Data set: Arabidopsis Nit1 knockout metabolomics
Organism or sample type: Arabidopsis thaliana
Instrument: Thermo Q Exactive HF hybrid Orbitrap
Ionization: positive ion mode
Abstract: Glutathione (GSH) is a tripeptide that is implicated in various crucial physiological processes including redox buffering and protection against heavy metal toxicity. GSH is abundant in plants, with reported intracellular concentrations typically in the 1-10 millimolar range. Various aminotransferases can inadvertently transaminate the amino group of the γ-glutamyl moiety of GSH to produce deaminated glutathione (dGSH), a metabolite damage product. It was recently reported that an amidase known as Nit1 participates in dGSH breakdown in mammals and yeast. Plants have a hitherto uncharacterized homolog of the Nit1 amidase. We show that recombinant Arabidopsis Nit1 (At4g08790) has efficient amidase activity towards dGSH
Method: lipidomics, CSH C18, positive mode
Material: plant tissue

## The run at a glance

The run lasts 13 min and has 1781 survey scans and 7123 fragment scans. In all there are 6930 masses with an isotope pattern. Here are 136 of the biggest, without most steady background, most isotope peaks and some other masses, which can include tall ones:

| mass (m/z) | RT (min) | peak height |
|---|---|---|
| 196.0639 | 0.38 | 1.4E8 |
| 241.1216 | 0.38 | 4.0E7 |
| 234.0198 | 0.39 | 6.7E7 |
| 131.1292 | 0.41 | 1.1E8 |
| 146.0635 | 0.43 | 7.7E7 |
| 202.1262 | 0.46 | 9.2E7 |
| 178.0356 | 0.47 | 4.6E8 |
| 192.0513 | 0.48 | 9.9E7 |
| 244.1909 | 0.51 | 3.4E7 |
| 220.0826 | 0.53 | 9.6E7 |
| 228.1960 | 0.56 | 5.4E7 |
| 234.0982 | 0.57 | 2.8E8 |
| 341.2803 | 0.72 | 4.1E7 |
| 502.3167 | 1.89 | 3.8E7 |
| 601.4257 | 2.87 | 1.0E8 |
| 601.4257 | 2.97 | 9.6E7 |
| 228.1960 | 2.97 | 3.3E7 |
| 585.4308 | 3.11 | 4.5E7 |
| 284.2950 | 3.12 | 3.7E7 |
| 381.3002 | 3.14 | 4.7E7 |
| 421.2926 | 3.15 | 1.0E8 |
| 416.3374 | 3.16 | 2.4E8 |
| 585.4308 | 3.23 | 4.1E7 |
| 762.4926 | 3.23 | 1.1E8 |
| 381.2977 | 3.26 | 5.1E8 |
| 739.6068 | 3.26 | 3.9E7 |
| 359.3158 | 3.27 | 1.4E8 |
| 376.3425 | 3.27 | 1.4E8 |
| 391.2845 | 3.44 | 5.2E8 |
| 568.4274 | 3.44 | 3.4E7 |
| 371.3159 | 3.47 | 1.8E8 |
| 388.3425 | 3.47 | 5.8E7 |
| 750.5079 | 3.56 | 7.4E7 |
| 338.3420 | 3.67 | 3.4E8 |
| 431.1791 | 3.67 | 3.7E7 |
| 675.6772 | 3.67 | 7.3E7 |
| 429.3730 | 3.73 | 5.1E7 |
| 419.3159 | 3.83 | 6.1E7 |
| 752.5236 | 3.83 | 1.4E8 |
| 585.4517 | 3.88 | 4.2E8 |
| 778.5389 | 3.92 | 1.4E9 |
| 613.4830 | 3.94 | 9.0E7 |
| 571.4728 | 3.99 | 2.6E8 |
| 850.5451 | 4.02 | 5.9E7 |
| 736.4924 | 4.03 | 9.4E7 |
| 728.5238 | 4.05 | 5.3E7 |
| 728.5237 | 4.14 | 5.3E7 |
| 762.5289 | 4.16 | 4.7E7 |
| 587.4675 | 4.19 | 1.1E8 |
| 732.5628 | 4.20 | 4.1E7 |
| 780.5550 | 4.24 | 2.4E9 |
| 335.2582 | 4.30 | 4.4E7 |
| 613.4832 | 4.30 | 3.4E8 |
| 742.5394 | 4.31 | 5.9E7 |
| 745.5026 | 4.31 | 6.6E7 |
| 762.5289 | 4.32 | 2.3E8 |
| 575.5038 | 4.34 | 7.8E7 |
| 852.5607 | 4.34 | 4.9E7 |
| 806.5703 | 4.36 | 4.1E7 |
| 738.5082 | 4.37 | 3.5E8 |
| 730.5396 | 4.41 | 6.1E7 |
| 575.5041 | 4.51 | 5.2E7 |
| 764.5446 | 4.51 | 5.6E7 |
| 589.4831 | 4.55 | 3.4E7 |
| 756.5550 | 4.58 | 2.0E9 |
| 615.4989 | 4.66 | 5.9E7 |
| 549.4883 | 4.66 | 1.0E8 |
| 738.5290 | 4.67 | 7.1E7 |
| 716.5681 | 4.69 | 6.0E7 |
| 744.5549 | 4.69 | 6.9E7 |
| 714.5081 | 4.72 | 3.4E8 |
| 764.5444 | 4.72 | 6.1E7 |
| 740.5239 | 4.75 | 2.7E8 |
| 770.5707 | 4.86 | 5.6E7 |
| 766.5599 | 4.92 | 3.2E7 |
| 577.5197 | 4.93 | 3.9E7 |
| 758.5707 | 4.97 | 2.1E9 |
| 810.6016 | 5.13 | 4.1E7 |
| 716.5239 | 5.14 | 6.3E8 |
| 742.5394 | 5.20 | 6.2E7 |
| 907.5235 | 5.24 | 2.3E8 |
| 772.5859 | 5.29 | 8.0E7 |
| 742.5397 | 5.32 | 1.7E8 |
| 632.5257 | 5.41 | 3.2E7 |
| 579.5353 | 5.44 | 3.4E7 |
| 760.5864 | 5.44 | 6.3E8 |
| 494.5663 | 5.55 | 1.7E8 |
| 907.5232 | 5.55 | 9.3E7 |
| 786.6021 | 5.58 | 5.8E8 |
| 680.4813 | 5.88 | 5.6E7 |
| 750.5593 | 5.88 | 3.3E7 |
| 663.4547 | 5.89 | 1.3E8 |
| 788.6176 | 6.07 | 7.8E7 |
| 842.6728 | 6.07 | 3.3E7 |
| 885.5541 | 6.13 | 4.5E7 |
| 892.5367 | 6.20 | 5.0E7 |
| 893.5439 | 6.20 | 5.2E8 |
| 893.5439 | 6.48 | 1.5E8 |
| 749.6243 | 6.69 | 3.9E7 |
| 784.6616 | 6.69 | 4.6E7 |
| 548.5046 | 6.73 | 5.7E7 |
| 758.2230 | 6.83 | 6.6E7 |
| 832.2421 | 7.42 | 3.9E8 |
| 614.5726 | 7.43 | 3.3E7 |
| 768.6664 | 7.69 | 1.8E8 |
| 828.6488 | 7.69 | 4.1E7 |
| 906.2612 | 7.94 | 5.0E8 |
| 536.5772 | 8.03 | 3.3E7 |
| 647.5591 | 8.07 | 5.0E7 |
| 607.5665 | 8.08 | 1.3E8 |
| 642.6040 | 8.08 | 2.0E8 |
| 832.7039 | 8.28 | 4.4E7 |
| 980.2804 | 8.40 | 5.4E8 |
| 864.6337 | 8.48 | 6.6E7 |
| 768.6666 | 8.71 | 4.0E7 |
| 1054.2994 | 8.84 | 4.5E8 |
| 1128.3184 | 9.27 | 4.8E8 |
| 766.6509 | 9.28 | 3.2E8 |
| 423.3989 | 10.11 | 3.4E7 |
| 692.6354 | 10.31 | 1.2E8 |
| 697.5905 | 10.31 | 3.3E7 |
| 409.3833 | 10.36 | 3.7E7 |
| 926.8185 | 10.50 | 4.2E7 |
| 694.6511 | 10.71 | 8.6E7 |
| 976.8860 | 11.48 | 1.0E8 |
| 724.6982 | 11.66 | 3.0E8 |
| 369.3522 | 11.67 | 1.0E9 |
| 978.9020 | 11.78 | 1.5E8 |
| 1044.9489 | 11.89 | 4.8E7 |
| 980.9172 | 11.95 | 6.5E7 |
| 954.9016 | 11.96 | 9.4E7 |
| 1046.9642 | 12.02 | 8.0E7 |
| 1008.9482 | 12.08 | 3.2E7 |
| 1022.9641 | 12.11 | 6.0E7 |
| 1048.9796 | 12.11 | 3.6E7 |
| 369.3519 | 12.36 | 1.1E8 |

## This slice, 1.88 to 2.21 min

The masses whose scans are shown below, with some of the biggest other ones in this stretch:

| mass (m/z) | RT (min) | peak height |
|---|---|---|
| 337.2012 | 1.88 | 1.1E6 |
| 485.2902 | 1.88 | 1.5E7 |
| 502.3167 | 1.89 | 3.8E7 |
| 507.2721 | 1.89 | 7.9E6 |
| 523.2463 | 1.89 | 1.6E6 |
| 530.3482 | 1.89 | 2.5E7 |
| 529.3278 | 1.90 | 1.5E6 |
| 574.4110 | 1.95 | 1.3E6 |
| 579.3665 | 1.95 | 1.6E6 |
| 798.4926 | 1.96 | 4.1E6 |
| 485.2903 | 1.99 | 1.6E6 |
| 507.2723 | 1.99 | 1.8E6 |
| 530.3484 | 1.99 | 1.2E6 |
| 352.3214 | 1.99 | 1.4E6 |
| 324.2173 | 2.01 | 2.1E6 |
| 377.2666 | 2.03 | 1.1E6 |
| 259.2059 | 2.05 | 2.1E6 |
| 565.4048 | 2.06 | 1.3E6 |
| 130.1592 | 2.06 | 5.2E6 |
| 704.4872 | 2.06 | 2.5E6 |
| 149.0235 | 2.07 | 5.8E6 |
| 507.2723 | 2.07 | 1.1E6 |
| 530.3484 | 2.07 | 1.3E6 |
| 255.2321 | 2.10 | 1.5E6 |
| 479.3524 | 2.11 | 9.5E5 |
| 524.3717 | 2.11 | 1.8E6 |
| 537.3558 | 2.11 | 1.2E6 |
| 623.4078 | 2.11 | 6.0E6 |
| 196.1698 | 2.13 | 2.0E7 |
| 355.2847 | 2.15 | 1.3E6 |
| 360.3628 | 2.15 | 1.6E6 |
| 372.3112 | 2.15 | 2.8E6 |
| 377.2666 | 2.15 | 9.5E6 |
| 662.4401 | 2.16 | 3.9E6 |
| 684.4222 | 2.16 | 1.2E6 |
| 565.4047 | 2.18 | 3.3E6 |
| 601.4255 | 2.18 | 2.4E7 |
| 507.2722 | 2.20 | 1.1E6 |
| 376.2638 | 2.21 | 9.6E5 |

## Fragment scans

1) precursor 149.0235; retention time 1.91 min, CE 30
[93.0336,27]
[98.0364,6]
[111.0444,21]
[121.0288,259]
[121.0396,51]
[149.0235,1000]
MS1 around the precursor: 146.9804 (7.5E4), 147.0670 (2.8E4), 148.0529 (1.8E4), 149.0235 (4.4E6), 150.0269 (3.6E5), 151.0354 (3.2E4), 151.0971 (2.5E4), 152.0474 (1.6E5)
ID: Composition C8H5O3+; not identified further.
Fragment ions:
- 93.0336 = C6H5O+
- 121.0288 = C7H5O2+
- 149.0235 = C8H5O3+ precursor

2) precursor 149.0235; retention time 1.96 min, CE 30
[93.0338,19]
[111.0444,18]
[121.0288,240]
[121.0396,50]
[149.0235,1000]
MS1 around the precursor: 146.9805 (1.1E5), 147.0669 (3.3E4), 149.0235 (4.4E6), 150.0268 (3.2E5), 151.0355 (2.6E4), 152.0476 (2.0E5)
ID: Composition C8H5O3+; not identified further.
Fragment ions:
- 93.0338 = C6H5O+
- 121.0288 = C7H5O2+
- 149.0235 = C8H5O3+ precursor

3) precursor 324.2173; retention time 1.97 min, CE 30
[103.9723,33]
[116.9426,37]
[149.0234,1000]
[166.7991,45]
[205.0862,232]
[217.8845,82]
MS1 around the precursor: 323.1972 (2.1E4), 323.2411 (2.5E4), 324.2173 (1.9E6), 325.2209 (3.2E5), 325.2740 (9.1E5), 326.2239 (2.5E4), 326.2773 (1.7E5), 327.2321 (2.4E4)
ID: Composition C18H30NO4+; not identified further. Class: Benzene and substituted derivatives.
Fragment ions:
- 149.0234 = C8H5O3+

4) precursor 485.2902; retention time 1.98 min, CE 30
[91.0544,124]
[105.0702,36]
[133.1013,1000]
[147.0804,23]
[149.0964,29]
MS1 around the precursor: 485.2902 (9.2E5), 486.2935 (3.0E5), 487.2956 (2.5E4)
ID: Level 3: C29H40O6 | [M+H]+ | C1(c2ccc(CCC)cc2)OC(C(O)CO)C2OC(c3ccc(CCC)cc3)OC(CCC)C2O1 or isomer. (Benzene and substituted derivatives).
Fragment ions:
- 91.0544 = C7H7+
- 105.0702 = C8H9+
- 133.1013 = C10H13+
- 147.0804 = C10H11O+
- 149.0964 = C10H13O+

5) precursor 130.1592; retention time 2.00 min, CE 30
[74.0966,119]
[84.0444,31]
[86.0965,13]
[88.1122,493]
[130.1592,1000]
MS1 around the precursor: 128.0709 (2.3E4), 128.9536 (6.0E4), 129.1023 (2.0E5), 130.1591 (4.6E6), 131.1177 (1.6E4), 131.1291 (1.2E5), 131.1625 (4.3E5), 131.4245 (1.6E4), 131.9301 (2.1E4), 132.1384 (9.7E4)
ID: Composition C8H20N+; not identified further. Class: Organonitrogen compounds.
Fragment ions:
- 74.0966 = C4H12N+
- 88.1122 = C5H14N+
- 130.1592 = C8H20N+ precursor

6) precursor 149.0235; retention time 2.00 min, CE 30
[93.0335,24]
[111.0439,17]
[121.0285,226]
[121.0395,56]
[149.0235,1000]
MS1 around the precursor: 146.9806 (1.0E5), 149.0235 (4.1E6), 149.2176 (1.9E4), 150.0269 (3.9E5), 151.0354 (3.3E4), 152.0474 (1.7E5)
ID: Composition C8H5O3+; not identified further.
Fragment ions:
- 93.0335 = C6H5O+
- 121.0285 = C7H5O2+
- 149.0235 = C8H5O3+ precursor

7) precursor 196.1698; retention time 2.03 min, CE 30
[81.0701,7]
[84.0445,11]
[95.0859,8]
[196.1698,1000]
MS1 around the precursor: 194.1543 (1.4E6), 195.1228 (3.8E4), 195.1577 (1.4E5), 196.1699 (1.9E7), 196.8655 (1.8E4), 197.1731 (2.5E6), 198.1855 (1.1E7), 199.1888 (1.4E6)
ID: Composition C12H22NO+; not identified further.
Fragment ions:
- 81.0701 = C6H9+
- 84.0445 = C4H6NO+
- 95.0859 = C7H11+
- 196.1698 = C12H22NO+ precursor

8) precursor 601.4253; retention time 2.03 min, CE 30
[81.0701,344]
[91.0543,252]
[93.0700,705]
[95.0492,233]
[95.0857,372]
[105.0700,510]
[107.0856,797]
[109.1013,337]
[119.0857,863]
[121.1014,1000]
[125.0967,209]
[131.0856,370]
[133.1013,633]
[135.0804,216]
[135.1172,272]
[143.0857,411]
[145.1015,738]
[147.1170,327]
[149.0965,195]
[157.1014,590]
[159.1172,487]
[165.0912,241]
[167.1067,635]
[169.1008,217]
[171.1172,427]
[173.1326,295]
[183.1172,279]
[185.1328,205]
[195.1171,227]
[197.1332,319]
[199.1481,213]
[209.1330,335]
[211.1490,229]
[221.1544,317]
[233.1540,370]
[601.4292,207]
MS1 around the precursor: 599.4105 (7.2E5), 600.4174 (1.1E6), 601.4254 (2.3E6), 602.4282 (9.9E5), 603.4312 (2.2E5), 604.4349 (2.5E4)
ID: Composition C40H57O4+; not identified further. Class: Prenol lipids.
Fragment ions:
- 81.0701 = C6H9+
- 91.0543 = C7H7+
- 93.0700 = C7H9+
- 95.0492 = C6H7O+
- 95.0857 = C7H11+
- 105.0700 = C8H9+
- 107.0856 = C8H11+
- 109.1013 = C8H13+
- 119.0857 = C9H11+
- 125.0967 = C8H13O+
- 131.0856 = C10H11+
- 133.1013 = C10H13+
- 135.0804 = C9H11O+
- 135.1172 = C10H15+
- 143.0857 = C11H11+
- 145.1015 = C11H13+
- 147.1170 = C11H15+
- 149.0965 = C10H13O+
- 157.1014 = C12H13+
- 159.1172 = C12H15+
- 165.0912 = C10H13O2+
- 167.1067 = C10H15O2+
- 169.1008 = C13H13+
- 171.1172 = C13H15+
- 173.1326 = C13H17+
- 183.1172 = C14H15+
- 185.1328 = C14H17+
- 195.1171 = C15H15+
- 197.1332 = C15H17+
- 199.1481 = C15H19+
- 209.1330 = C16H17+
- 211.1490 = C16H19+
- 221.1544 = C14H21O2+
- 233.1540 = C15H21O2+
- 601.4292 = C40H57O4+ precursor

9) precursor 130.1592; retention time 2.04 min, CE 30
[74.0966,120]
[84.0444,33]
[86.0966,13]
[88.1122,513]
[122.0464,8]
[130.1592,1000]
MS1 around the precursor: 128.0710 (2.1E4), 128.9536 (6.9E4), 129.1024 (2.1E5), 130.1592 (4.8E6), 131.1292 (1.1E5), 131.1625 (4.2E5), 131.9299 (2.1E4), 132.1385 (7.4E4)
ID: Composition C8H20N+; not identified further. Class: Organonitrogen compounds.
Fragment ions:
- 74.0966 = C4H12N+
- 88.1122 = C5H14N+
- 130.1592 = C8H20N+ precursor

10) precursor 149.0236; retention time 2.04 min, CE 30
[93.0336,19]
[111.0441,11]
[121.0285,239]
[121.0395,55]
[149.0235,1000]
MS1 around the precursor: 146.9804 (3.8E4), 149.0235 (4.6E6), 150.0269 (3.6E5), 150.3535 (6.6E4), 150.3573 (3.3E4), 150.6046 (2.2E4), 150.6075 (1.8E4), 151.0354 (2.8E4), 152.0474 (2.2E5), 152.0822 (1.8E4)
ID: Composition C8H5O3+; not identified further.
Fragment ions:
- 93.0336 = C6H5O+
- 121.0285 = C7H5O2+
- 149.0235 = C8H5O3+ precursor

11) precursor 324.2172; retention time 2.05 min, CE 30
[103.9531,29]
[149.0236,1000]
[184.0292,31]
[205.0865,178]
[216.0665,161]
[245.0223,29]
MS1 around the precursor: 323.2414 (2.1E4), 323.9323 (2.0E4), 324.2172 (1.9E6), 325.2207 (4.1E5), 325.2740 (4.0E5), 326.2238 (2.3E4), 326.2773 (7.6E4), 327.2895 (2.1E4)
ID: Composition C18H30NO4+; not identified further. Class: Benzene and substituted derivatives.
Fragment ions:
- 149.0236 = C8H5O3+

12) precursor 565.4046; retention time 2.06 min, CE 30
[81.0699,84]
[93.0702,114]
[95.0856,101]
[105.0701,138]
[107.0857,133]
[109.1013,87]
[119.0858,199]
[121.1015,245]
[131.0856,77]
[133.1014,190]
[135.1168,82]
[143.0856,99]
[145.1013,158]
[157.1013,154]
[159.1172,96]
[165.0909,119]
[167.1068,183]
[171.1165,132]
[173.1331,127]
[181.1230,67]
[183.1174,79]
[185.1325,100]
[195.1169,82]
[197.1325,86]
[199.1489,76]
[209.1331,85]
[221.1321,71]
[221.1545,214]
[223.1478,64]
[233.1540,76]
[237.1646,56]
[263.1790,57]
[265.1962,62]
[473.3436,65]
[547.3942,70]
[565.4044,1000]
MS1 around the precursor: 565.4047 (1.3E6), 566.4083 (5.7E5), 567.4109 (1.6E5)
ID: Composition C40H53O2+; not identified further. Class: Prenol lipids.
Fragment ions:
- 81.0699 = C6H9+
- 93.0702 = C7H9+
- 95.0856 = C7H11+
- 105.0701 = C8H9+
- 107.0857 = C8H11+
- 109.1013 = C8H13+
- 119.0858 = C9H11+
- 131.0856 = C10H11+
- 133.1014 = C10H13+
- 135.1168 = C10H15+
- 143.0856 = C11H11+
- 145.1013 = C11H13+
- 157.1013 = C12H13+
- 159.1172 = C12H15+
- 165.0909 = C10H13O2+
- 167.1068 = C10H15O2+
- 171.1165 = C13H15+
- 173.1331 = C13H17+
- 181.1230 = C11H17O2+
- 183.1174 = C14H15+
- 185.1325 = C14H17+
- 195.1169 = C15H15+
- 197.1325 = C15H17+
- 199.1489 = C15H19+
- 209.1331 = C16H17+
- 221.1321 = C17H17+
- 221.1545 = C14H21O2+
- 223.1478 = C17H19+
- 233.1540 = C15H21O2+
- 237.1646 = C18H21+
- 263.1790 = C20H23+
- 265.1962 = C20H25+
- 547.3942 = C40H51O+
- 565.4044 = C40H53O2+ precursor

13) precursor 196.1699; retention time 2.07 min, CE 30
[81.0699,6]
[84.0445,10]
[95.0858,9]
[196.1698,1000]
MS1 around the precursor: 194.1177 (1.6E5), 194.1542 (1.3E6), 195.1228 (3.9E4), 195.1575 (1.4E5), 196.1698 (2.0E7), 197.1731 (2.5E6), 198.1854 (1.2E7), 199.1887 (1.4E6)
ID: Composition C12H22NO+; not identified further.
Fragment ions:
- 81.0699 = C6H9+
- 84.0445 = C4H6NO+
- 95.0858 = C7H11+
- 196.1698 = C12H22NO+ precursor

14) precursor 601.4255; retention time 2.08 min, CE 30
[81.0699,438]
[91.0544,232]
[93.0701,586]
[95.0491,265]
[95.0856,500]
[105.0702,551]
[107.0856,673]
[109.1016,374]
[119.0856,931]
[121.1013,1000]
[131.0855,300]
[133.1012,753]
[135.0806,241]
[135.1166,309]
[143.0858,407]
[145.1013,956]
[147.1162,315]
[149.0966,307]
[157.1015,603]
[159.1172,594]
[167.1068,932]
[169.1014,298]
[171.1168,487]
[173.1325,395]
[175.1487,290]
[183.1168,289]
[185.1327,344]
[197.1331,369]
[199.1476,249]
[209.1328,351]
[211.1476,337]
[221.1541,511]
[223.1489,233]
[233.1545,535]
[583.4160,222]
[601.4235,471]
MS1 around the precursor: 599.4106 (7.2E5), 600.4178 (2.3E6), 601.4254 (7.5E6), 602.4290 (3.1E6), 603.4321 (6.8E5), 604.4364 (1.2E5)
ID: Composition C40H57O4+; not identified further. Class: Prenol lipids.
Fragment ions:
- 81.0699 = C6H9+
- 91.0544 = C7H7+
- 93.0701 = C7H9+
- 95.0491 = C6H7O+
- 95.0856 = C7H11+
- 105.0702 = C8H9+
- 107.0856 = C8H11+
- 109.1016 = C8H13+
- 119.0856 = C9H11+
- 131.0855 = C10H11+
- 133.1012 = C10H13+
- 135.0806 = C9H11O+
- 135.1166 = C10H15+
- 143.0858 = C11H11+
- 145.1013 = C11H13+
- 147.1162 = C11H15+
- 149.0966 = C10H13O+
- 157.1015 = C12H13+
- 159.1172 = C12H15+
- 167.1068 = C10H15O2+
- 169.1014 = C13H13+
- 171.1168 = C13H15+
- 173.1325 = C13H17+
- 175.1487 = C13H19+
- 183.1168 = C14H15+
- 185.1327 = C14H17+
- 197.1331 = C15H17+
- 199.1476 = C15H19+
- 209.1328 = C16H17+
- 211.1476 = C16H19+
- 221.1541 = C14H21O2+
- 223.1489 = C17H19+
- 233.1545 = C15H21O2+
- 583.4160 = C40H55O3+
- 601.4235 = C40H57O4+ precursor

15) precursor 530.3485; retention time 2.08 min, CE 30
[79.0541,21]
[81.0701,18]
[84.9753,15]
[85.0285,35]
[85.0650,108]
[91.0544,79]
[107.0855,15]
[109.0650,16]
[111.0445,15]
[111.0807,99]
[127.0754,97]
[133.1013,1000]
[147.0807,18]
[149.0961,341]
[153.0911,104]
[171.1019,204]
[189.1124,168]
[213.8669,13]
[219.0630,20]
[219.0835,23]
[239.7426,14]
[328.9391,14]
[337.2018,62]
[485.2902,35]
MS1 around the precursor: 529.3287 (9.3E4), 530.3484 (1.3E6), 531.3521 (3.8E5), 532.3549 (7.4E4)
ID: Composition C31H48NO6+; not identified further. Class: Benzene and substituted derivatives.
Fragment ions:
- 85.0650 = C5H9O+
- 91.0544 = C7H7+
- 111.0807 = C7H11O+
- 127.0754 = C7H11O2+
- 133.1013 = C10H13+
- 149.0961 = C10H13O+
- 153.0911 = C9H13O2+
- 171.1019 = C9H15O3+
- 189.1124 = C9H17O4+
- 337.2018 = C19H29O5+

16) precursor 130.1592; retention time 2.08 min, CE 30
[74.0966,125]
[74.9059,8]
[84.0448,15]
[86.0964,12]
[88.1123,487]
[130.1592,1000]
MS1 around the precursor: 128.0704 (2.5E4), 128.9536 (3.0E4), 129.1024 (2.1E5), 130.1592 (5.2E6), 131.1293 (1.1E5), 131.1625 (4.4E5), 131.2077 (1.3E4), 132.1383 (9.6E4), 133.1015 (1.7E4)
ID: Composition C8H20N+; not identified further. Class: Organonitrogen compounds.
Fragment ions:
- 74.0966 = C4H12N+
- 88.1123 = C5H14N+
- 130.1592 = C8H20N+ precursor

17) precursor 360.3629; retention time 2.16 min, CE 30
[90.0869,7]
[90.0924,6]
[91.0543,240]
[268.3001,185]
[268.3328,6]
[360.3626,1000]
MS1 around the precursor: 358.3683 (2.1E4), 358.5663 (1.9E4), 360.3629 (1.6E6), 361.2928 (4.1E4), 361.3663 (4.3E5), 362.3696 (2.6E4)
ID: [M]+ of C25H46N: Cetalkonium, CCCCCCCCCCCCCCCC[N+](C)(C)Cc1ccccc1, or an isomer much like it. Class: Benzene and substituted derivatives.
Fragment ions:
- 91.0543 = C7H7+
- 268.3001 = C18H38N+
- 360.3626 = C25H46N+ precursor

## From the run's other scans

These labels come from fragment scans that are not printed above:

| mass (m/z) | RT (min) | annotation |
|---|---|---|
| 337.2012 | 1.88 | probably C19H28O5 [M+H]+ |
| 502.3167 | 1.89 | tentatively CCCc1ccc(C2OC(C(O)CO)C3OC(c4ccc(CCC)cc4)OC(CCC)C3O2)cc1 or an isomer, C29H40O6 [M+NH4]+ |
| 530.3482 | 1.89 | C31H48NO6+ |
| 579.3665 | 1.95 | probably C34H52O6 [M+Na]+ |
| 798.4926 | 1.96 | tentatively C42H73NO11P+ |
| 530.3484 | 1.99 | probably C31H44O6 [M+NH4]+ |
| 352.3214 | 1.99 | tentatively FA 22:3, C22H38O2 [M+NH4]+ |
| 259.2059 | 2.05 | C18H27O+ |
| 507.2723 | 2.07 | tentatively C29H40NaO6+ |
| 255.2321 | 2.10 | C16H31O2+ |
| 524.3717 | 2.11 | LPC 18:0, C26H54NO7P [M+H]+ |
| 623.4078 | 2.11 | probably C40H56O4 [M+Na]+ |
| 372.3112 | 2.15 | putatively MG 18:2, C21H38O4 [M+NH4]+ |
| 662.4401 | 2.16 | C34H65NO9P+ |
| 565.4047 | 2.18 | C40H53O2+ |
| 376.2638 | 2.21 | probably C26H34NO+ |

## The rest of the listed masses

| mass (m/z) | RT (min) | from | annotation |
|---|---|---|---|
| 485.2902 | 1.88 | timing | probably [M+H]+ of the molecule that gives 502.3167 (C29H40O6) |
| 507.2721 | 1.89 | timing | probably [M+Na]+ of the molecule that gives 502.3167 (C29H40O6) |
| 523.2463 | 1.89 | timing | probably [M+K]+ of the molecule that gives 502.3167 (C29H40O6) |
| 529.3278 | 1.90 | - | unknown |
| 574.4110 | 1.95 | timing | probably [M+NH4]+ of the molecule that gives 579.3665 (C34H52O6) |
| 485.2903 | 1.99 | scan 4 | tentatively CCCc1ccc(C2OC(C(O)CO)C3OC(c4ccc(CCC)cc4)OC(CCC)C3O2)cc1 or an isomer, C29H40O6 [M+H]+ |
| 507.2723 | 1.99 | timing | probably [M+Na]+ of the molecule that gives 485.2903 (C29H40O6) |
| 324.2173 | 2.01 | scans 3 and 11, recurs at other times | C18H30NO4+ (perhaps background, or a peak's tail) |
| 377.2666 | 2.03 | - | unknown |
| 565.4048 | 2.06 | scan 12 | C40H53O2+ |
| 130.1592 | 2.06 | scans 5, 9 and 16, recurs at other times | C8H20N+ (perhaps background, or a peak's tail) |
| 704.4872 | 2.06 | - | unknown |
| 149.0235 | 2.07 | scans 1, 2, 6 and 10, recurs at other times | C8H5O3+ (perhaps background, or a peak's tail) |
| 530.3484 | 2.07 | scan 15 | C31H48NO6+ |
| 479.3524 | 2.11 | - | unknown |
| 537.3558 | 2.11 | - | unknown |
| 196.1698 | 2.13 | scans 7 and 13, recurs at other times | C12H22NO+ (perhaps background, or a peak's tail) |
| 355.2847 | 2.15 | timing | probably [M+H]+ of the molecule that gives 372.3112 (putatively MG 18:2) |
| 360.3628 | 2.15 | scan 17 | Cetalkonium or an isomer, C25H46N [M]+, usually a lab contaminant |
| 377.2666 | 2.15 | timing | probably [M+Na]+ of the molecule that gives 372.3112 (putatively MG 18:2) |
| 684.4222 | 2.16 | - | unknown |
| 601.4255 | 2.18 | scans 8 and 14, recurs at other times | C40H57O4+ (perhaps background, or a peak's tail) |
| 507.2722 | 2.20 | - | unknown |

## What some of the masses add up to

- At 1.89 min, 4 masses probably come from one molecule, tentatively CCCc1ccc(C2OC(C(O)CO)C3OC(c4ccc(CCC)cc4)OC(CCC)C3O2)cc1 or an isomer (C29H40O6): 502.3167 [M+NH4]+, 485.2902 [M+H]+, 507.2721 [M+Na]+ and 523.2463 [M+K]+.
- At 1.95 min, 2 masses probably come from one molecule, C34H52O6: 579.3665 [M+Na]+ and 574.4110 [M+NH4]+.
- At 1.99 min, 2 masses probably come from one molecule, tentatively CCCc1ccc(C2OC(C(O)CO)C3OC(c4ccc(CCC)cc4)OC(CCC)C3O2)cc1 or an isomer (C29H40O6): 485.2903 [M+H]+ and 507.2723 [M+Na]+.
- At 2.15 min, 3 masses probably come from one molecule, putatively MG 18:2 (C21H38O4): 372.3112 [M+NH4]+, 355.2847 [M+H]+ and 377.2666 [M+Na]+.